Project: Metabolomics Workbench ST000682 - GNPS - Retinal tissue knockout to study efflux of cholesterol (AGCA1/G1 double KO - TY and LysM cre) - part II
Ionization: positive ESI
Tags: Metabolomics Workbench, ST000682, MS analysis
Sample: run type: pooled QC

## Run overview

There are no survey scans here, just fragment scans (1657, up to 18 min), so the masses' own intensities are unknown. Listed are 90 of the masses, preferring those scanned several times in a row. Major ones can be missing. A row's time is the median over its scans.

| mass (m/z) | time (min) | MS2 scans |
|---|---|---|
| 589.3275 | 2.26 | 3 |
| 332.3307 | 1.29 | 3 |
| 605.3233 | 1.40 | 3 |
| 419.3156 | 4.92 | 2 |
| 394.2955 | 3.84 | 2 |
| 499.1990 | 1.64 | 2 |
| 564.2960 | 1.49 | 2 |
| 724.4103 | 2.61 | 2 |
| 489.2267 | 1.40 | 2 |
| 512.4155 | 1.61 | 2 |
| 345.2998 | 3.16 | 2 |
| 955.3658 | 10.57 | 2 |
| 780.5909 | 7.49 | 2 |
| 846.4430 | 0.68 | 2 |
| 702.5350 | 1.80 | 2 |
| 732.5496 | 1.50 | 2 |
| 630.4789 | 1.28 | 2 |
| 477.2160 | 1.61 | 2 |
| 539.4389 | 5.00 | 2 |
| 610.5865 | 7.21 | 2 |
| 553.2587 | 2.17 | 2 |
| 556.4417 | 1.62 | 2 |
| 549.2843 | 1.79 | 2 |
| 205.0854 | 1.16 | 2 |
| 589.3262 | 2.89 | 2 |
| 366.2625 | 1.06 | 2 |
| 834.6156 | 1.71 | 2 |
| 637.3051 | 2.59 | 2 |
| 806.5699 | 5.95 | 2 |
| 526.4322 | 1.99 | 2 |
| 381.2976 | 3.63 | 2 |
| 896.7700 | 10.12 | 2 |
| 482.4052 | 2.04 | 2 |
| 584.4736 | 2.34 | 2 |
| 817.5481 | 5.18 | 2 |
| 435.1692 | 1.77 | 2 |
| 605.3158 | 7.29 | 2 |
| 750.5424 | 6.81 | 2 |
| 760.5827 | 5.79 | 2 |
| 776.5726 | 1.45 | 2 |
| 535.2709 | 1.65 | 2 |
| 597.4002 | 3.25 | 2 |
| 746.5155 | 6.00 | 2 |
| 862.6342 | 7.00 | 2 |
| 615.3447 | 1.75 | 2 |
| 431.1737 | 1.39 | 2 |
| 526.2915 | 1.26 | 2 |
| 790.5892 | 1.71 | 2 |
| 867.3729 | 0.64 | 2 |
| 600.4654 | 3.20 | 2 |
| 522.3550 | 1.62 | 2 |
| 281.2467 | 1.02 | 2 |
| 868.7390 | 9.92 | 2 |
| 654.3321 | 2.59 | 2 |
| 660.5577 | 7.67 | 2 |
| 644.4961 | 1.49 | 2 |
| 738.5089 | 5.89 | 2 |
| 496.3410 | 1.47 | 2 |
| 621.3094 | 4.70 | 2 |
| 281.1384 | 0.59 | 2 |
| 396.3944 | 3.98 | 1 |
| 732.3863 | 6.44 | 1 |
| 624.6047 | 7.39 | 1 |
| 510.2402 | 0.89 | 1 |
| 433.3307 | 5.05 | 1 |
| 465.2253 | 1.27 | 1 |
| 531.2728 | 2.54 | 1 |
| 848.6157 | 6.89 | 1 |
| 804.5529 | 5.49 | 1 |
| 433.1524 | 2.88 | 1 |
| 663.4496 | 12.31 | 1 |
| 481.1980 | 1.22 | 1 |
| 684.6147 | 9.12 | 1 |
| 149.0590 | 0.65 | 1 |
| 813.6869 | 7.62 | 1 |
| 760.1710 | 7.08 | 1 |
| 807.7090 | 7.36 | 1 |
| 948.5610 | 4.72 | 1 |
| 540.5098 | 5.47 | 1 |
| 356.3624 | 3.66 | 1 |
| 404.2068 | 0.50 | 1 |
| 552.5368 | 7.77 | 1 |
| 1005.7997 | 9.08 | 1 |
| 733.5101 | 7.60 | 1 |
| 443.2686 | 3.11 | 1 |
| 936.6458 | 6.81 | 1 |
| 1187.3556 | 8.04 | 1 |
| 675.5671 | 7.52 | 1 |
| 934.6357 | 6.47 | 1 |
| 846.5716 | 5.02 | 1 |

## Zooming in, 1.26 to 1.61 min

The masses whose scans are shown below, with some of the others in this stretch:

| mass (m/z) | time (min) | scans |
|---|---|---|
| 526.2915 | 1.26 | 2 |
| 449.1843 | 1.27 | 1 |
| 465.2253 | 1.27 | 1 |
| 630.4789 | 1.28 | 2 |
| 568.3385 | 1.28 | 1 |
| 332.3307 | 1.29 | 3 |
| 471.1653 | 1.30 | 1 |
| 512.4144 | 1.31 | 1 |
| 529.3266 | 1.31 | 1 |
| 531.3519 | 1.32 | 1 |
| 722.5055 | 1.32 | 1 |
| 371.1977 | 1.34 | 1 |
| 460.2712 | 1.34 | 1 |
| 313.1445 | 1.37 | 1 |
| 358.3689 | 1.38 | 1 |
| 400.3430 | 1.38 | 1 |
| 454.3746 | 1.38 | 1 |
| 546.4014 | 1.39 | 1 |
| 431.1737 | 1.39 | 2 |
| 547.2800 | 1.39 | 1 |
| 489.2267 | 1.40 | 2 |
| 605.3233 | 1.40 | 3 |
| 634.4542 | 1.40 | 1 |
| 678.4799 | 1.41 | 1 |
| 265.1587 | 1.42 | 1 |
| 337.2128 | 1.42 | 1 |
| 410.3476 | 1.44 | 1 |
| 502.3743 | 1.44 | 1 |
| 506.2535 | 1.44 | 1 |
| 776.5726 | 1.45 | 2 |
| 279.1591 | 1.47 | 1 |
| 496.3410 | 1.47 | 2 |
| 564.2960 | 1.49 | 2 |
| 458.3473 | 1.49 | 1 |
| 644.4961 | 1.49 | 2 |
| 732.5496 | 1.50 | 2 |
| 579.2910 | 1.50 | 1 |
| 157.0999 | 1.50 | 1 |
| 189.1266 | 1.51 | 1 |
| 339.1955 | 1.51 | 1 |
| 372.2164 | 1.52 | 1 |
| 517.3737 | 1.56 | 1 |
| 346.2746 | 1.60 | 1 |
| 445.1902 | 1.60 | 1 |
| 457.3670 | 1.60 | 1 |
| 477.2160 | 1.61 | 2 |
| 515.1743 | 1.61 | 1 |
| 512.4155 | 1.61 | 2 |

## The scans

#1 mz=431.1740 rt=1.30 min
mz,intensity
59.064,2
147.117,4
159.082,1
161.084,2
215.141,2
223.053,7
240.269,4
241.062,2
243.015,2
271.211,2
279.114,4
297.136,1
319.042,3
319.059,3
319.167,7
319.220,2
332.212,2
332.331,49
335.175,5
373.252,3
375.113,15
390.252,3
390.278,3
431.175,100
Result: Precursor loses C4H8 to 375.113. Low-mass fragments fit 147.117 C11H15+.

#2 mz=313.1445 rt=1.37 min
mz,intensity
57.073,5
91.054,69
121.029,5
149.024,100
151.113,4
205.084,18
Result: Likely Benzyl butyl phthalate, CCCCOC(=O)c1ccccc1C(=O)OCc1ccccc1 or a close isomer (C19H20O4, [M+H]+). Class: Benzene and substituted derivatives.
Structure candidates for C19H20O4 [M+H]+, most likely first: Benzyl butyl phthalate, CCCCOC(=O)c1ccccc1C(=O)OCc1ccccc1, p=45%; not listed, p=55%

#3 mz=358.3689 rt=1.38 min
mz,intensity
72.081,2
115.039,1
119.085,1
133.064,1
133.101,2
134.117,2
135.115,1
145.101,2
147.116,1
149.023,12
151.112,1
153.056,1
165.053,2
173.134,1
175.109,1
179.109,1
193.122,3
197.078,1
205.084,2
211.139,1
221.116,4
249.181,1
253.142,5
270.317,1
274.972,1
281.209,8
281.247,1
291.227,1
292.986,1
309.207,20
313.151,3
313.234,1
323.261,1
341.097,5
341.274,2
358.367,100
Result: Best ion formula, uncertain: C22H48NO2+. Possibly formed in the source.

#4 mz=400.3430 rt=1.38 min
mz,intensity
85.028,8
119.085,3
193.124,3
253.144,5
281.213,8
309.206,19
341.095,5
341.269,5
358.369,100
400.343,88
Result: Assigned ions: 341.269 C20H37O4+, 85.028 C4H5O2+. Composition C23H46NO4+; not identified further. Much of the strong signal is not assigned to this ion.

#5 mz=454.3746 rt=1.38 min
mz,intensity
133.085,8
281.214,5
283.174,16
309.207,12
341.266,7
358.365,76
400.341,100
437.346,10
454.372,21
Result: Precursor loses 3 H2O to 400.341.

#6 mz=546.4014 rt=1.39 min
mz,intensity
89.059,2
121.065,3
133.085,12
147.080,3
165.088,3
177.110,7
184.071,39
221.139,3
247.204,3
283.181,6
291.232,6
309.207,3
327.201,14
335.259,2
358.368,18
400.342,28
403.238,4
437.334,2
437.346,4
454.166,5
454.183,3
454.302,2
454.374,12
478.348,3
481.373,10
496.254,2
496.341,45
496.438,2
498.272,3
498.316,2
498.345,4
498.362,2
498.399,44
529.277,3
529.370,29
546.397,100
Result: Precursor loses CH4S to 498.399, C6H10O4 to 400.342.

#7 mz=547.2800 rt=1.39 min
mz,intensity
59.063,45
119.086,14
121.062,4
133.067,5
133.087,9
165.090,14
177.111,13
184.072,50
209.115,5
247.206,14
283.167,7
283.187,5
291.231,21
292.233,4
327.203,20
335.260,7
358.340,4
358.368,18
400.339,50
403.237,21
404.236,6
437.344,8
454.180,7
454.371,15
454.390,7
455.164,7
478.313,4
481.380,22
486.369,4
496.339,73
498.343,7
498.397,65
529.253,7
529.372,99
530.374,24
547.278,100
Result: Low-mass fragments fit 133.087 C6H13O3+, 119.086 C9H11+.

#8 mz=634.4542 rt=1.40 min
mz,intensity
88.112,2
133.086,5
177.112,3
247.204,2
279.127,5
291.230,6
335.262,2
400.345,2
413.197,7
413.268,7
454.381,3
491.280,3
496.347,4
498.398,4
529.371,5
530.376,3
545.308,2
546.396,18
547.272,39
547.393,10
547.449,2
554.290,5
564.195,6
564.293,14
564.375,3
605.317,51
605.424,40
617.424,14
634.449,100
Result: Best ion formula, uncertain: C33H64NO10+. This scan alone may not settle the call.

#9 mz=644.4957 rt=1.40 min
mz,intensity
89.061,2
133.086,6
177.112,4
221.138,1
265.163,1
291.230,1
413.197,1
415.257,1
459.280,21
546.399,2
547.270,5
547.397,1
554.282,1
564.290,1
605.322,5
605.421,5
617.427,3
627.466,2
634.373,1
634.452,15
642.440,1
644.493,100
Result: Ion C32H70NO11+, likely [M+NH4]+ of C32H66O11; structure open. Class: Organooxygen compounds. This scan alone may not settle the call.
Structure candidates for C32H66O11 [M+NH4]+, most likely first: CCCCCCCCCCCCOCCOCCOCCOCCOCCOCCOCCOCCOCCOCCO, p=21%; CCCCCCCCCCC(C)OCCOCCOCCOCCOCCOCCOCCOCCOCCOCCO (in silico), p=4%; CC(C)CC(C)CC(CC(C)C)OCCOCCOCCOCCOCCOCCOCCOCCOCCOCCO, p=3%; not listed, p=72%

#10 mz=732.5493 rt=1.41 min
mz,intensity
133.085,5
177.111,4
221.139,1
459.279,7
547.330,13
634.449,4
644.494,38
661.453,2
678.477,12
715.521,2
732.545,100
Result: Fragment formulas: 547.330 C24H51O13+, 459.279 C20H43O11+, 177.111 C8H17O4+, 133.085 C6H13O3+. Best ion formula, uncertain: C36H78NO13+.

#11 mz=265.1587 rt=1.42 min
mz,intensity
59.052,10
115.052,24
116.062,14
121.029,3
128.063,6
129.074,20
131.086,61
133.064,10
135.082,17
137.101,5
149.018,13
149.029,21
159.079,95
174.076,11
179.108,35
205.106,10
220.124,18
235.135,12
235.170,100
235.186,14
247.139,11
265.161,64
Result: Composition C19H21O+; not identified further. This scan alone may not settle the call. Much of the strong signal is not assigned to this ion.

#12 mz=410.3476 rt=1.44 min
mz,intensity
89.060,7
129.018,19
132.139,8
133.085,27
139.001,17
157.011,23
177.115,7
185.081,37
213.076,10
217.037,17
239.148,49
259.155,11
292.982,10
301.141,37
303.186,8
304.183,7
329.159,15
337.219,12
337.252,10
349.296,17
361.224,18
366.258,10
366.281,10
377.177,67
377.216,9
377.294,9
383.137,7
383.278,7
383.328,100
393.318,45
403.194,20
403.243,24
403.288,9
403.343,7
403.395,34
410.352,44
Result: Best ion formula, uncertain: C21H48NO6+. This scan alone may not settle the call.

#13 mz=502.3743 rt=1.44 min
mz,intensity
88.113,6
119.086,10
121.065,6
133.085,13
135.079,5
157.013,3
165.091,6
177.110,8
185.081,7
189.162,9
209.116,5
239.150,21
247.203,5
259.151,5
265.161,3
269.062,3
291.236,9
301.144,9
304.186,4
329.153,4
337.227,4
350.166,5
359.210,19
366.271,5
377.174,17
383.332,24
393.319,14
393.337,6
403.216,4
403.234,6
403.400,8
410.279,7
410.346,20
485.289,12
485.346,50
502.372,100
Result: Precursor loses NH3 to 485.346. Assigned product ions: 485.346 C27H49O7+, 239.150 C10H23O6+, 119.086 C9H11+. Best ion formula, uncertain: C27H52NO7+.

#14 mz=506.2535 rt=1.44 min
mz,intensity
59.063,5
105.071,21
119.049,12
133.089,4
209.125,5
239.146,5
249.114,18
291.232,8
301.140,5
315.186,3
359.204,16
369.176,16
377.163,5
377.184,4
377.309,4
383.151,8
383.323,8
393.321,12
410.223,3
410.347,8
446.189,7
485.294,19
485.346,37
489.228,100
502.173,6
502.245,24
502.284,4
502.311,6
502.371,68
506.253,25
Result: Precursor loses NH3 to 489.228. Peaks explained: 489.228 C30H33O6+, 249.114 C14H17O4+, 119.049 C8H7O+, 105.071 C8H9+. Best ion formula, uncertain: C30H36NO6+.

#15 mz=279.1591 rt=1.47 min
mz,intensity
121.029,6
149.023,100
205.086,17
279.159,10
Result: Fragment formulas: 205.086 C12H13O3+, 149.023 C8H5O3+, 121.029 C7H5O2+. Tentatively Dibutyl phthalate, CCCCOC(=O)c1ccccc1C(=O)OCCCC or a related isomer (C16H22O4, [M+H]+). Class: Benzene and substituted derivatives.
Structure candidates for C16H22O4 [M+H]+, most likely first: Dibutyl phthalate, CCCCOC(=O)c1ccccc1C(=O)OCCCC, p=37%; Butyl isobutyl phthalate, CCCCOC(=O)c1ccccc1C(=O)OCC(C)C, p=9%; Octyl hydrogen phthalate, CCCCCCCCOC(=O)c1ccccc1C(=O)O, p=8%; Diisobutyl phthalate, CC(C)COC(=O)c1ccccc1C(=O)OCC(C)C, p=4%; not listed, p=42%

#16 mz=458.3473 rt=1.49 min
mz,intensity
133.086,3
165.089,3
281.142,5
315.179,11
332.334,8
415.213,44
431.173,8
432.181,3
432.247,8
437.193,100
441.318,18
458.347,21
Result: Best ion formula, uncertain: C25H48NO6+. Possibly formed in the source. Much of the strong signal is not assigned to this ion.

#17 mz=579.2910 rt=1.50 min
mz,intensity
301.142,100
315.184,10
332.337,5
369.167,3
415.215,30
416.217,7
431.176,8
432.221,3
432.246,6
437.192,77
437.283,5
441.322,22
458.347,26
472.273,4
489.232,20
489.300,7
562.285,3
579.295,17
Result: Best ion formula, uncertain: C32H44NaO8+. This scan alone may not settle the call.

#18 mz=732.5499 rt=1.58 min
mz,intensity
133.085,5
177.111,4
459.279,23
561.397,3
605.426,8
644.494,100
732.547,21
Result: Best ion formula, uncertain: C36H78NO13+.

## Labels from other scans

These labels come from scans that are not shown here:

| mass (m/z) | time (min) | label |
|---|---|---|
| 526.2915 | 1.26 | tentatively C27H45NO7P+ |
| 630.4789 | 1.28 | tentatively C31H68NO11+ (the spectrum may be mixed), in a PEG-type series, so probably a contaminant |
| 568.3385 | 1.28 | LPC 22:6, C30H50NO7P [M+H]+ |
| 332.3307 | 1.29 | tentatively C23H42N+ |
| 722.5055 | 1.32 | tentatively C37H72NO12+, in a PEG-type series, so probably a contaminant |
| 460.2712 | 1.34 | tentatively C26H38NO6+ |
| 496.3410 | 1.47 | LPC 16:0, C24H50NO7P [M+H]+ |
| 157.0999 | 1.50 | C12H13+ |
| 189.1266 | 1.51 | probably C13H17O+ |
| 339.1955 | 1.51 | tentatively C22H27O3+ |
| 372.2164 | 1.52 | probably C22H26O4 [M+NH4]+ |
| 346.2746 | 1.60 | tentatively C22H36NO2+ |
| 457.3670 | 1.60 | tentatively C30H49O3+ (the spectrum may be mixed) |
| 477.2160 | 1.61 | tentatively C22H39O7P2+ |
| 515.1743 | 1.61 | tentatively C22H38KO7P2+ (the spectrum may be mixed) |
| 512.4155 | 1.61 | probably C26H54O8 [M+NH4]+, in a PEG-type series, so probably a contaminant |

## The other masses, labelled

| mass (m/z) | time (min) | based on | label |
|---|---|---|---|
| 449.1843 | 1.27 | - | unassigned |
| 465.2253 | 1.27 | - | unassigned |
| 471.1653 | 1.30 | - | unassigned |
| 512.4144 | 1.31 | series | likely an ethoxylated polymer, one of a series 44.026 Da apart in neutral mass |
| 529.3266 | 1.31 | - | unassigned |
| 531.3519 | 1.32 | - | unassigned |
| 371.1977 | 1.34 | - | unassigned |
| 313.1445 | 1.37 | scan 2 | likely Benzyl butyl phthalate or an isomer, C19H20O4 [M+H]+, usually a lab contaminant |
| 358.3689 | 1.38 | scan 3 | tentatively C22H48NO2+ |
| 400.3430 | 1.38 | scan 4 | probably C23H46NO4+ (the spectrum may be mixed) |
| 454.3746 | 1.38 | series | likely an ethoxylated polymer, one of a series 44.026 Da apart in neutral mass |
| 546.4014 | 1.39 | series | likely an ethoxylated polymer, one of a series 44.026 Da apart in neutral mass |
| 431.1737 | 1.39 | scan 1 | unassigned |
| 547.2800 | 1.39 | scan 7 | unassigned |
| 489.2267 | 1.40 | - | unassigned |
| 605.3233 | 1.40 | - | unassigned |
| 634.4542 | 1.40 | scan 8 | tentatively C33H64NO10+, in a PEG-type series, so probably a contaminant |
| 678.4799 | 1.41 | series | likely an ethoxylated polymer, one of a series 44.026 Da apart in neutral mass |
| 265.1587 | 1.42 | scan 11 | probably C19H21O+ (the spectrum may be mixed) |
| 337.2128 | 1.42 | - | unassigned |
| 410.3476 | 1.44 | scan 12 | tentatively C21H48NO6+, in a PEG-type series, so probably a contaminant |
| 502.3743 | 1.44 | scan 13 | tentatively C27H52NO7+, in a PEG-type series, so probably a contaminant |
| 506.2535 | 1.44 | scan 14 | tentatively C30H36NO6+ |
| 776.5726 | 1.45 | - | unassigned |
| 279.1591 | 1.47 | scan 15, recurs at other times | tentatively Dibutyl phthalate or an isomer, C16H22O4 [M+H]+, usually a lab contaminant (perhaps background, or a peak's tail) |
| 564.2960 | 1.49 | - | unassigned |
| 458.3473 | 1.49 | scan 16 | tentatively C25H48NO6+ (the spectrum may be mixed), in a PEG-type series, so probably a contaminant |
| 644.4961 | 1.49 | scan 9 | probably C32H66O11 [M+NH4]+ |
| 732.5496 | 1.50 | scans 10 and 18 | tentatively C36H78NO13+ |
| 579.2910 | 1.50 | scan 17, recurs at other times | tentatively C32H44NaO8+ (perhaps background, or a peak's tail) |
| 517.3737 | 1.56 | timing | probably [M+Na]+ of the molecule that gives 512.4155 (C26H54O8), in a PEG-type series, so probably a contaminant |
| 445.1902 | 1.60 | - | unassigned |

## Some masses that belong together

- At 1.61 min, 2 masses probably come from one molecule, C26H54O8, in a PEG-type series, so probably a contaminant: 512.4155 [M+NH4]+ and 517.3737 [M+Na]+.